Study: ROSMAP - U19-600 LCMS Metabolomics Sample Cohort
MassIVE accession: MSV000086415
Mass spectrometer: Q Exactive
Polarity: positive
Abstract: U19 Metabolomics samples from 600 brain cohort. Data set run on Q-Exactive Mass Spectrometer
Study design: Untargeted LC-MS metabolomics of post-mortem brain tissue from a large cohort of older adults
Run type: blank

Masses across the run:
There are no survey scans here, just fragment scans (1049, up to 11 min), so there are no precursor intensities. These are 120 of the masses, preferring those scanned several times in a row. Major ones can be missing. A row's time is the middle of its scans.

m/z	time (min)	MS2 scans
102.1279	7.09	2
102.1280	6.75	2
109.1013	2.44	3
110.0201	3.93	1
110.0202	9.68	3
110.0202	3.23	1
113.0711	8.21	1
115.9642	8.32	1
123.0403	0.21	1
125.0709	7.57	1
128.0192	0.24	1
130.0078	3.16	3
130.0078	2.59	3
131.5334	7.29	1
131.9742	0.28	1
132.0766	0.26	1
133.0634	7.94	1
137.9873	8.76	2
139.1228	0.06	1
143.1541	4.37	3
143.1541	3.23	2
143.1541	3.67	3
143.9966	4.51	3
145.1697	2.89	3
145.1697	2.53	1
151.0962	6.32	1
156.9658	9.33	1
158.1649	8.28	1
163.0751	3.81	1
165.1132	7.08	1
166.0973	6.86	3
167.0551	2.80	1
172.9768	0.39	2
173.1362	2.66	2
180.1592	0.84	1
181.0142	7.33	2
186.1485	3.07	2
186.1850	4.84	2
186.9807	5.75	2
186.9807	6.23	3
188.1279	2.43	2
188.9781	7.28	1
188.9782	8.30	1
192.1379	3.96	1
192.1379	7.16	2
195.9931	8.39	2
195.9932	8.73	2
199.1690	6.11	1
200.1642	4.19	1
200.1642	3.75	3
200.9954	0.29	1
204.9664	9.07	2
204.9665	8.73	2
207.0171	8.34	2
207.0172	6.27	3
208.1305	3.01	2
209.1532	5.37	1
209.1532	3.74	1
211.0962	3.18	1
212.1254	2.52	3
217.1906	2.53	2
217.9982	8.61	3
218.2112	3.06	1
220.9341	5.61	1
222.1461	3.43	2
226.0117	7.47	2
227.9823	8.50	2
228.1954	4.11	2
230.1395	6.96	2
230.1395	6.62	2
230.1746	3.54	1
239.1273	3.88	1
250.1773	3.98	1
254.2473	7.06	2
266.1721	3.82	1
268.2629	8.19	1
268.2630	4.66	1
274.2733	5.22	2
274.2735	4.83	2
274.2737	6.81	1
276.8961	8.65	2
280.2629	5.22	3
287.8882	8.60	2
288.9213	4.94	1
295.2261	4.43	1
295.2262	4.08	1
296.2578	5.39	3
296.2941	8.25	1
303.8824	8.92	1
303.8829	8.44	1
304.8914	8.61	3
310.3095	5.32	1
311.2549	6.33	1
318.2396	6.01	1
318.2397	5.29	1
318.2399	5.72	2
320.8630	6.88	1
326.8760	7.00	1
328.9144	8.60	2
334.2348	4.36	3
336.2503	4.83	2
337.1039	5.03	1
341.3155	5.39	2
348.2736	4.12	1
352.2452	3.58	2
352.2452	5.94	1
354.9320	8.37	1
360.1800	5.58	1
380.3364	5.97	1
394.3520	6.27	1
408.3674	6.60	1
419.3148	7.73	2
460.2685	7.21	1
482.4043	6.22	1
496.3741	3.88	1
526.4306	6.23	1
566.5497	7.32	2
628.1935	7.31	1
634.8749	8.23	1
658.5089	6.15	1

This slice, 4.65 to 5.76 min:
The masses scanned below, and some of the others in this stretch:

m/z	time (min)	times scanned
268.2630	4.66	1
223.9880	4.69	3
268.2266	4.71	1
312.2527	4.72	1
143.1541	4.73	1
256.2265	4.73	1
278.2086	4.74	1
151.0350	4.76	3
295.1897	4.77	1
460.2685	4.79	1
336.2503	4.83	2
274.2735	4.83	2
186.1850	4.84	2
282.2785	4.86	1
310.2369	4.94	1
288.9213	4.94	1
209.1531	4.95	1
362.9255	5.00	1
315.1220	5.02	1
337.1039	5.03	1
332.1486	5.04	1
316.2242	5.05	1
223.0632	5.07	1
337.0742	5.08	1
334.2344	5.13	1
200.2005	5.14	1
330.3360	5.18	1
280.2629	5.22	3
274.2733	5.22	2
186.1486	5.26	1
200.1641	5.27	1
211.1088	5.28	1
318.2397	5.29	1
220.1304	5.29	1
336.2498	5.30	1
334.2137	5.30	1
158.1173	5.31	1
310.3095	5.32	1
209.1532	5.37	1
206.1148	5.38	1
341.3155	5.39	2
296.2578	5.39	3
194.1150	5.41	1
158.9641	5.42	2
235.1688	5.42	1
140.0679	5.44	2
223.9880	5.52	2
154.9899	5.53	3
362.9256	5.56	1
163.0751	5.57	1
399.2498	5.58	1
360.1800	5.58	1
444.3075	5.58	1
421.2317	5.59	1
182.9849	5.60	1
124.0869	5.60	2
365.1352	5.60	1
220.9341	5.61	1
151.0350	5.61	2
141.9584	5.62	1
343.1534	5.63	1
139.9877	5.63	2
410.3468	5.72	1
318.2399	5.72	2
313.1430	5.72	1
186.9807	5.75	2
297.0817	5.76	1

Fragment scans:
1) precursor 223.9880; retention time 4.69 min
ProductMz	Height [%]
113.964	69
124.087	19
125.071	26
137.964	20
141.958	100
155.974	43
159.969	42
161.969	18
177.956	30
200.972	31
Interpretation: Reads as inorganic or metal-containing ion. (p = 0.80)

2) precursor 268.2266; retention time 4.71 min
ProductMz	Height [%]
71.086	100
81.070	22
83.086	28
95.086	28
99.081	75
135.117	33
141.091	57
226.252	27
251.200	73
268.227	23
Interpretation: Ion formula C16H30NO2+; adduct and structure open. (p = 0.96).
Peak formulas, by exact mass:
71.086 = C5H11+
81.070 = C6H9+
83.086 = C6H11+
95.086 = C7H11+
99.081 = C6H11O+
135.117 = C10H15+
141.091 = C8H13O2+
251.200 = C16H27O2+ (NH3 lost)
268.227 = precursor

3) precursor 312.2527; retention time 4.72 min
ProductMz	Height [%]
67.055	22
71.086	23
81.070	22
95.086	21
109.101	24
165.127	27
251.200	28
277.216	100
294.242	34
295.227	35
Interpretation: Ion formula C18H34NO3+; adduct and structure open. (p = 1.00).
Peak formulas, by exact mass:
67.055 = C5H7+
71.086 = C5H11+
81.070 = C6H9+
95.086 = C7H11+
109.101 = C8H13+
165.127 = C11H17O+
251.200 = C16H27O2+ (C2H7NO lost)
277.216 = C18H29O2+ (H2O + NH3 lost)
294.242 = C18H32NO2+ (H2O lost)
295.227 = C18H31O3+ (NH3 lost)

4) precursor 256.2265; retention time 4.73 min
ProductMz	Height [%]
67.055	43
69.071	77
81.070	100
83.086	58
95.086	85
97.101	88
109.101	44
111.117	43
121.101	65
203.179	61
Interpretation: Likely formula C15H26O2 ([M+NH4]+, ion C15H30NO2+). (p = 0.85).
Peak formulas, by exact mass:
67.055 = C5H7+
69.071 = C5H9+
81.070 = C6H9+
83.086 = C6H11+
95.086 = C7H11+
97.101 = C7H13+
109.101 = C8H13+
111.117 = C8H15+
121.101 = C9H13+
203.179 = C15H23+ (2 H2O + NH3 lost)

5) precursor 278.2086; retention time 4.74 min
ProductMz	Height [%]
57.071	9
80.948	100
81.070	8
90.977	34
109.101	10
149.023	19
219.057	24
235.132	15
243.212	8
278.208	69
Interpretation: Ion formula C15H29NNaO2+; adduct and structure open. This ion alone may not settle the call. Some main peaks are unassigned, so the spectrum may be mixed.

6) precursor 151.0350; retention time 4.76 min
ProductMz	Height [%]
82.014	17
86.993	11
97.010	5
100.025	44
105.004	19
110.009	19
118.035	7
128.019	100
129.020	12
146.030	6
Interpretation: Probably not a sample metabolite as such: magnesium adduct ion, MgC5H7N2O2+. (p = 0.79)

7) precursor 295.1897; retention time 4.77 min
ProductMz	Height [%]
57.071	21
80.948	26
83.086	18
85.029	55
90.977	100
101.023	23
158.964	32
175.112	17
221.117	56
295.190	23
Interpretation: Best ion formula, uncertain: C17H27O4+. (p = 0.75).
Peak formulas, by exact mass:
57.071 = C4H9+
83.086 = C6H11+
85.029 = C4H5O2+
101.023 = C4H5O3+
175.112 = C12H15O+
221.117 = C13H17O3+ (C4H10O lost)
295.190 = precursor

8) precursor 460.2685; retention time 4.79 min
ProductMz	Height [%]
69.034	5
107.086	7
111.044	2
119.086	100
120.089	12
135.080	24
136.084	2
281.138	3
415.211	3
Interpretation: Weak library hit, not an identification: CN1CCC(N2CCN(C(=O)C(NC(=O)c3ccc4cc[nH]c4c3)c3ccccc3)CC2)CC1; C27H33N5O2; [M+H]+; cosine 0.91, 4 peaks. Formula: undetermined.

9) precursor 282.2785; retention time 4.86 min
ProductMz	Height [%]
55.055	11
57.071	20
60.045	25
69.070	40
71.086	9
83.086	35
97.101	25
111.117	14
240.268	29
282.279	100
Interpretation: Ion formula C18H36NO+; adduct and structure open. (p = 1.00).
Possible structures (probability):
N-[(E)-hexadec-2-enyl]acetamide, CCCCCCCCCCCCCC=CCNC(C)=O as [M+H]+, p=0.26
N-[(2S,3R)-3-hydroxyhexadecan-2-yl]acetamide, CCCCCCCCCCCCCC(O)C(C)NC(C)=O as [M+H-H2O]+, p=0.08
other, p=0.66
Peak formulas, by exact mass:
55.055 = C4H7+
57.071 = C4H9+
60.045 = C2H6NO+
69.070 = C5H9+
71.086 = C5H11+
83.086 = C6H11+
97.101 = C7H13+
111.117 = C8H15+
240.268 = C16H34N+ (C2H2O lost)
282.279 = precursor

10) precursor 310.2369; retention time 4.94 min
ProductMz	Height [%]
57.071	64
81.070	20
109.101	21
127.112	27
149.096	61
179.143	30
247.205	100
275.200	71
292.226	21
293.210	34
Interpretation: Ion formula C18H32NO3+; adduct and structure open. (p = 0.96).
Peak formulas, by exact mass:
57.071 = C4H9+
81.070 = C6H9+
109.101 = C8H13+
127.112 = C8H15O+
149.096 = C10H13O+
179.143 = C12H19O+
247.205 = C17H27O+ (CH5NO2 lost)
275.200 = C18H27O2+ (H2O + NH3 lost)

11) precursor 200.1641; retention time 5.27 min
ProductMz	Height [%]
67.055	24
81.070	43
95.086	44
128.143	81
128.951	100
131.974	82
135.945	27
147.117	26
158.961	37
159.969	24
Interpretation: Best ion formula, uncertain: C11H22NO2+. Some main peaks are unassigned, so the spectrum may be mixed.

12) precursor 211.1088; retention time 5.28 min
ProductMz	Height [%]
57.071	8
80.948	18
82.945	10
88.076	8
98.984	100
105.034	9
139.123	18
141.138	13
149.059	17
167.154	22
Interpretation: Best ion formula, uncertain: C8H20O4P+. (p = 0.54).
Possible structures for C8H19O4P [M+H]+ (probability):
Di-n-butyl phosphate, CCCCOP(=O)(O)OCCCC, p=0.23
other, p=0.77
Peak formulas, by exact mass:
57.071 = C4H9+
98.984 = H4O4P+

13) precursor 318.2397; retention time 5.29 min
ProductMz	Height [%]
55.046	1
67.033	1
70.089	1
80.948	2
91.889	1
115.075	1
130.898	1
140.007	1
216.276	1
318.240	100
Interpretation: Ion formula C18H33NNaO2+; adduct and structure open. This ion alone may not settle the call.

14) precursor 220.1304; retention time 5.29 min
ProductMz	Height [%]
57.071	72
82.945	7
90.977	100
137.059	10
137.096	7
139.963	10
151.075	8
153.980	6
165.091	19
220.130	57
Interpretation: Reads as inorganic or metal-containing ion. This scan alone may not settle the call. (p = 0.78)

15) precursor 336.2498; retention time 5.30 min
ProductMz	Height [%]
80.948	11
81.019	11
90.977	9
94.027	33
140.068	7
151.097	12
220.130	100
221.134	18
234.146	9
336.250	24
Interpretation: Likely formula C18H35NO3 ([M+Na]+, ion C18H35NNaO3+). This scan alone may not settle the call. (p = 0.74).
Peak formulas, by exact mass:
94.027 = C3H5NNaO+
140.068 = C5H11NNaO2+
220.130 = C11H19NNaO2+
234.146 = C12H21NNaO2+
336.250 = precursor

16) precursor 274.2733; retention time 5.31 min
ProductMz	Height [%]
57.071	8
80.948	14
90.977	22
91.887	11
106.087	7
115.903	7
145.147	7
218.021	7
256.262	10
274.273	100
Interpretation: Ion formula C16H36NO2+; adduct and structure open. This scan alone may not settle the call.

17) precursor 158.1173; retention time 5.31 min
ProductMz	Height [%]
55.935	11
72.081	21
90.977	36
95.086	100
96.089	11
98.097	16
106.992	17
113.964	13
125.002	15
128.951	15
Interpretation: Ion formula C8H16NO2+; adduct and structure open. (p = 1.00).
Peak formulas, by exact mass:
95.086 = C7H11+ (CH5NO2 lost)

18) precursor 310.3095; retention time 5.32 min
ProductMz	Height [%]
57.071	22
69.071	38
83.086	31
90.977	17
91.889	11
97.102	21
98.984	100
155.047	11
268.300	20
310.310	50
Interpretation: Ion formula C20H40NO+; adduct and structure open. This scan alone may not settle the call.

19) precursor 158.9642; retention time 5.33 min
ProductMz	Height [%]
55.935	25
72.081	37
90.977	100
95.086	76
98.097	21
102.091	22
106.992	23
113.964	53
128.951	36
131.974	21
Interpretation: Reads as salt cluster ion. This scan alone may not settle the call. (p = 0.78)

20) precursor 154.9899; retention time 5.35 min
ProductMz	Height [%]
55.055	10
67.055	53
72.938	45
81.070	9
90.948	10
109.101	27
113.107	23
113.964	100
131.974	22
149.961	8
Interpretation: Probably not a sample metabolite as such: iron adduct ion, FeC4H7N2O+. (p = 0.94)

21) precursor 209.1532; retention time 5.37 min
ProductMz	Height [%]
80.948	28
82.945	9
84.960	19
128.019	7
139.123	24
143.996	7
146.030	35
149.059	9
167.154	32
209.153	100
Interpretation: Best ion formula, uncertain: C13H21O2+. This scan alone may not settle the call. Some main peaks are unassigned, so the spectrum may be mixed.

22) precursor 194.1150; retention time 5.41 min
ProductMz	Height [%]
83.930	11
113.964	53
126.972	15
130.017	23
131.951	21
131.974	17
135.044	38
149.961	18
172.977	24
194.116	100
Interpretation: Reads as inorganic or metal-containing ion. This scan alone may not settle the call. (p = 0.74)

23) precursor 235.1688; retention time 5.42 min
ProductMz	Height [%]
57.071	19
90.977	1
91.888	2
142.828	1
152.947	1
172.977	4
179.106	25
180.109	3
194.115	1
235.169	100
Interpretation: [M+H]+ of C15H22O2, probably 3,5-Ditert-butyl-4-hydroxybenzaldehyde, CC(C)(C)c1cc(C=O)cc(C(C)(C)C)c1O. This scan alone may not settle the call. (p = 0.80).
Possible structures for C15H22O2 [M+H]+ (probability):
3,5-Ditert-butyl-4-hydroxybenzaldehyde, CC(C)(C)c1cc(C=O)cc(C(C)(C)C)c1O, p=0.80
3,5-Di-tert-butylsalicylaldehyde, CC(C)(C)c1cc(C=O)c(O)c(C(C)(C)C)c1, p=0.07
other, p=0.13
Peak formulas, by exact mass:
57.071 = C4H9+
179.106 = C11H15O2+ (C4H8 lost)
235.169 = precursor

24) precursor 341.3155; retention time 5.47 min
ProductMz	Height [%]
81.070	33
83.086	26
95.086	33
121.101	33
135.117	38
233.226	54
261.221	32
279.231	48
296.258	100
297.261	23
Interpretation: Best ion formula, uncertain: C20H41N2O2+. This scan alone may not settle the call. (p = 0.71).
Possible structures for C20H40N2O2 [M+H]+ (probability):
CC(C)CCC(CC(=O)NCCCN(C)C)C1CCOC(C)(C)C1, p=0.20
other, p=0.80
Peak formulas, by exact mass:
81.070 = C6H9+
83.086 = C6H11+
95.086 = C7H11+
121.101 = C9H13+
135.117 = C10H15+
233.226 = C17H29+
296.258 = C18H34NO2+ (C2H7N lost)

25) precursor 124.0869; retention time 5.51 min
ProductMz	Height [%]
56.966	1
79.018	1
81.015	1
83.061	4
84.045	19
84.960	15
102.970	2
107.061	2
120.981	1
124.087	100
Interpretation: Ion formula C6H10N3+; adduct and structure open. This scan alone may not settle the call.

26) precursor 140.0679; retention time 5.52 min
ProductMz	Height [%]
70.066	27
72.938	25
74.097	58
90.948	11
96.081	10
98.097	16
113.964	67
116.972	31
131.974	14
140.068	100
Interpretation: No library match. Formula: undetermined.

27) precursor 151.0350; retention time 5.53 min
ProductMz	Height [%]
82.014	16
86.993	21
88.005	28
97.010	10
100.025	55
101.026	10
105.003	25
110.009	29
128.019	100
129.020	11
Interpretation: Probably not a sample metabolite as such: magnesium adduct ion, MgC5H7N2O2+. (p = 0.79)

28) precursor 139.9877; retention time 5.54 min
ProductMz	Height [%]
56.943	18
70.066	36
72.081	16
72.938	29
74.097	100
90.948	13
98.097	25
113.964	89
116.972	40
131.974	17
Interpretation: Reads as inorganic or metal-containing ion. This scan alone may not settle the call. (p = 0.78)

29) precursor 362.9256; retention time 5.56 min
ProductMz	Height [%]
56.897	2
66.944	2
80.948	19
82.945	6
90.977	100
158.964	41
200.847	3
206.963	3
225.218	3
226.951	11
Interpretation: Reads as salt cluster ion. (p = 0.94)

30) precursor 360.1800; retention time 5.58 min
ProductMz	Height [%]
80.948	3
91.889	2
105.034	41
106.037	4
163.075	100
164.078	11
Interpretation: [M+NH4]+ of C20H22O5; probably Di(propylene glycol) dibenzoate, CC(COCC(C)OC(=O)c1ccccc1)OC(=O)c1ccccc1 or a near isomer. (p = 0.72). Likely class: Benzene and substituted derivatives. This scan alone may not settle the call.
Possible structures for C20H22O5 [M+NH4]+ (probability):
Di(propylene glycol) dibenzoate, CC(COCC(C)OC(=O)c1ccccc1)OC(=O)c1ccccc1, p=0.25
2-(2-benzoyloxypropoxy)propyl benzoate, CC(COC(=O)c1ccccc1)OCC(C)OC(=O)c1ccccc1, p=0.11
2-(1-benzoyloxypropan-2-yloxy)propyl benzoate, CC(COC(=O)c1ccccc1)OC(C)COC(=O)c1ccccc1, p=0.04
3-(3-benzoyloxypropoxy)propyl benzoate, O=C(OCCCOCCCOC(=O)c1ccccc1)c1ccccc1, p=0.04
other, p=0.56
Peak formulas, by exact mass:
105.034 = C7H5O+
163.075 = C10H11O2+

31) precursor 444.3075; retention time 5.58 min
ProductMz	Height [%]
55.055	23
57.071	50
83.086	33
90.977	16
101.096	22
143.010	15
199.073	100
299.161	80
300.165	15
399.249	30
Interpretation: Likely formula C20H43O7P ([M+NH4]+, ion C20H47NO7P+). (p = 0.87).
Peak formulas, by exact mass:
55.055 = C4H7+
57.071 = C4H9+
83.086 = C6H11+
101.096 = C6H13O+
143.010 = C2H8O5P+
199.073 = C6H16O5P+
299.161 = C12H28O6P+
399.249 = C18H40O7P+ (C2H7N lost)

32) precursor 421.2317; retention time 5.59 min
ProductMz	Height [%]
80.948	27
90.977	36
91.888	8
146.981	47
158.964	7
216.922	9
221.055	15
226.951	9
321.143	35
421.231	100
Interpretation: [M+Na]+ of C18H39O7P, probably Tri(butoxyethyl)phosphate, CCCCOCCOP(=O)(OCCOCCCC)OCCOCCCC. (p = 0.86). Likely class: Organic phosphoric acids and derivatives.
Possible structures for C18H39O7P [M+Na]+ (probability):
Tri(butoxyethyl)phosphate, CCCCOCCOP(=O)(OCCOCCCC)OCCOCCCC, p=0.86
other, p=0.14
Peak formulas, by exact mass:
146.981 = C2H5NaO4P+
221.055 = C6H15NaO5P+
321.143 = C12H27NaO6P+
421.231 = precursor

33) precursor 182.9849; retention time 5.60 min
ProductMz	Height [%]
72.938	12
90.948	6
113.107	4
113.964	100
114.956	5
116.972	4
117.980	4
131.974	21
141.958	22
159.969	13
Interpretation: Reads as inorganic or metal-containing ion. (p = 0.80)

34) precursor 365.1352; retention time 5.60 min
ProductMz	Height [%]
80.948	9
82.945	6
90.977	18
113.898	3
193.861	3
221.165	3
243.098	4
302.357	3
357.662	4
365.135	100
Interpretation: Appears at about the same time as scan 30, and the two masses fit one molecule, C20H22O5, as [M+NH4]+ there and [M+Na]+ here. So this ion is probably C20H22NaO5+.

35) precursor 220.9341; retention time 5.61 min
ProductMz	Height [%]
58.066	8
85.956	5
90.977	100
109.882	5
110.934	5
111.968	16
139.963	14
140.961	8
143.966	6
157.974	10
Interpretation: Reads as inorganic or metal-containing ion. (p = 0.80)

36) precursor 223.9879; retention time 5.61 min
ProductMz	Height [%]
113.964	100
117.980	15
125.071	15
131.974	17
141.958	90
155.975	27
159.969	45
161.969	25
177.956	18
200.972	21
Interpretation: Reads as inorganic or metal-containing ion. (p = 0.80)

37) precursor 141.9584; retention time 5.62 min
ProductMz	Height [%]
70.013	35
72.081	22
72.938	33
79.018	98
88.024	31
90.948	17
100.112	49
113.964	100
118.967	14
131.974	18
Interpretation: Probably not a sample metabolite as such: iron adduct ion, FeC3H4NO2+. This scan alone may not settle the call. (p = 0.95)

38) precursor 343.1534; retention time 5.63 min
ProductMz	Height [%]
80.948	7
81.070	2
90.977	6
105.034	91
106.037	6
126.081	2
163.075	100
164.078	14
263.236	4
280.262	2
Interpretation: Elutes with scan 30, and the two masses fit one molecule, C20H22O5, as [M+NH4]+ there and [M+H]+ here. The ion is then C20H23O5+.
Possible structures for C20H22O5 [M+H]+ (probability):
Di(propylene glycol) dibenzoate, CC(COCC(C)OC(=O)c1ccccc1)OC(=O)c1ccccc1, p=0.16
2-(2-benzoyloxypropoxy)propyl benzoate, CC(COC(=O)c1ccccc1)OCC(C)OC(=O)c1ccccc1, p=0.16
3-(3-benzoyloxypropoxy)propyl benzoate, O=C(OCCCOCCCOC(=O)c1ccccc1)c1ccccc1, p=0.10
other, p=0.58
Peak formulas, by exact mass:
105.034 = C7H5O+
163.075 = C10H11O2+

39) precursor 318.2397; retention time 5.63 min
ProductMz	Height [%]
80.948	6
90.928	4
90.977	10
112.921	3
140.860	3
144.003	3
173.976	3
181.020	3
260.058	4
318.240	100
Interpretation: Ion formula C18H33NNaO2+; adduct and structure open. This ion alone may not settle the call.

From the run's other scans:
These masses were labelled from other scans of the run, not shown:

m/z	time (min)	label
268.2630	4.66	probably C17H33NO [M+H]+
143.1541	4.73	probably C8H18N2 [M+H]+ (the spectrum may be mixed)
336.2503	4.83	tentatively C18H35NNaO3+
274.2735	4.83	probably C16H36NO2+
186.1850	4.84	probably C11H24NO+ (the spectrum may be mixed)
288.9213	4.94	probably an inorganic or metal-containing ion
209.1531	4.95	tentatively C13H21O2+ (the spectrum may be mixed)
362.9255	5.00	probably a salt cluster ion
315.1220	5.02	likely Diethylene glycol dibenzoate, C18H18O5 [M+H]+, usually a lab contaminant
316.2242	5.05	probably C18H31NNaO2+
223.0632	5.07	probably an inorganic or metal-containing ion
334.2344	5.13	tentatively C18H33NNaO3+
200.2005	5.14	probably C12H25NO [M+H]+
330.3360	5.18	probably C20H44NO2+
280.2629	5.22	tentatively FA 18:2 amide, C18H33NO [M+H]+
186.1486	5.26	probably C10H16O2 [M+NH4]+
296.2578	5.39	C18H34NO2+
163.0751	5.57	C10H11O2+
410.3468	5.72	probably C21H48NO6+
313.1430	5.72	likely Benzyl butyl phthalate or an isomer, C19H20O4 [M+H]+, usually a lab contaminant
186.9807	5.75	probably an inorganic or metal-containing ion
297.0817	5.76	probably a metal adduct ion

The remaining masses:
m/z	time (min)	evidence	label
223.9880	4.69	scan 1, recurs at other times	probably an inorganic or metal-containing ion (perhaps background, or a peak's tail)
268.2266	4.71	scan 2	C16H30NO2+
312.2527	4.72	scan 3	C18H34NO3+
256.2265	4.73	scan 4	probably C15H26O2 [M+NH4]+
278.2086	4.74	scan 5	probably C15H29NNaO2+ (the spectrum may be mixed)
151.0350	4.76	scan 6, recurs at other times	probably a magnesium adduct ion (perhaps background, or a peak's tail)
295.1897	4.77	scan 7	tentatively C17H27O4+
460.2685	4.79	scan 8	unlabelled
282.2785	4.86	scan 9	C18H36NO+
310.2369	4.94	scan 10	C18H32NO3+
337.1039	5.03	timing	probably [M+Na]+ of the molecule that gives 315.1220 (likely Diethylene glycol dibenzoate), usually a lab contaminant
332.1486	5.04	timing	probably [M+NH4]+ of the molecule that gives 315.1220 (likely Diethylene glycol dibenzoate), usually a lab contaminant
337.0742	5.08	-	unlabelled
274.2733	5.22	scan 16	probably C16H36NO2+
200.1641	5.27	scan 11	tentatively C11H22NO2+ (the spectrum may be mixed)
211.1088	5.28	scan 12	tentatively C8H20O4P+
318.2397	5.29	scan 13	probably C18H33NNaO2+
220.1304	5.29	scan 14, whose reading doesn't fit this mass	unlabelled
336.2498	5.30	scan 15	probably C18H35NO3 [M+Na]+
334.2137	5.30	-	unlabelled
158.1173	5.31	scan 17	C8H16NO2+
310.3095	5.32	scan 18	probably C20H40NO+
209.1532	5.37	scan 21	tentatively C13H21O2+ (the spectrum may be mixed)
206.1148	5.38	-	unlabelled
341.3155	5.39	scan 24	tentatively C20H41N2O2+
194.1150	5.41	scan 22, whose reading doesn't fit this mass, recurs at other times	unlabelled (perhaps background, or a peak's tail)
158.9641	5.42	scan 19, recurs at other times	probably a salt cluster ion (perhaps background, or a peak's tail)
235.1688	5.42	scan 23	likely 3,5-Ditert-butyl-4-hydroxybenzaldehyde, C15H22O2 [M+H]+, usually a lab contaminant
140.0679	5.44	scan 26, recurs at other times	unlabelled (perhaps background, or a peak's tail)
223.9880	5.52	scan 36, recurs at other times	probably an inorganic or metal-containing ion (perhaps background, or a peak's tail)
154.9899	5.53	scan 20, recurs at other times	probably an iron adduct ion (perhaps background, or a peak's tail)
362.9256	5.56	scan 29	probably a salt cluster ion
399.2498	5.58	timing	probably [M+H]+ of the molecule that gives 421.2317 (likely Tri(butoxyethyl)phosphate), usually a lab contaminant
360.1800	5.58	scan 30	likely Di(propylene glycol) dibenzoate or an isomer, C20H22O5 [M+NH4]+, usually a lab contaminant
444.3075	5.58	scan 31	probably C20H43O7P [M+NH4]+
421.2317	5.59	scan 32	likely Tri(butoxyethyl)phosphate, C18H39O7P [M+Na]+, usually a lab contaminant
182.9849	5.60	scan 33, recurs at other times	probably an inorganic or metal-containing ion (perhaps background, or a peak's tail)
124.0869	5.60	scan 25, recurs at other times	probably C6H10N3+ (perhaps background, or a peak's tail)
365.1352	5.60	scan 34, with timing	probably [M+Na]+ of the molecule that gives 360.1800 (likely Di(propylene glycol) dibenzoate or an isomer), usually a lab contaminant
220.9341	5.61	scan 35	probably an inorganic or metal-containing ion
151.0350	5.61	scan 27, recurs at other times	probably a magnesium adduct ion (perhaps background, or a peak's tail)
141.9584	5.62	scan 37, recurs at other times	probably an iron adduct ion (perhaps background, or a peak's tail)
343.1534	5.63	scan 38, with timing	probably [M+H]+ of the molecule that gives 360.1800 (likely Di(propylene glycol) dibenzoate or an isomer), usually a lab contaminant
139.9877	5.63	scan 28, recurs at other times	probably an inorganic or metal-containing ion (perhaps background, or a peak's tail)
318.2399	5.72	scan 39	probably C18H33NNaO2+

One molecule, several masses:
- At 5.02 min, 3 masses probably come from one molecule, likely Diethylene glycol dibenzoate (C18H18O5), usually a lab contaminant: 315.1220 [M+H]+, 337.1039 [M+Na]+ and 332.1486 [M+NH4]+.
- At 5.58 min, 3 masses probably come from one molecule, likely Di(propylene glycol) dibenzoate or an isomer (C20H22O5), usually a lab contaminant: 360.1800 [M+NH4]+, 343.1534 [M+H]+ and 365.1352 [M+Na]+.
- At 5.59 min, 2 masses probably come from one molecule, likely Tri(butoxyethyl)phosphate (C18H39O7P), usually a lab contaminant: 421.2317 [M+Na]+ and 399.2498 [M+H]+.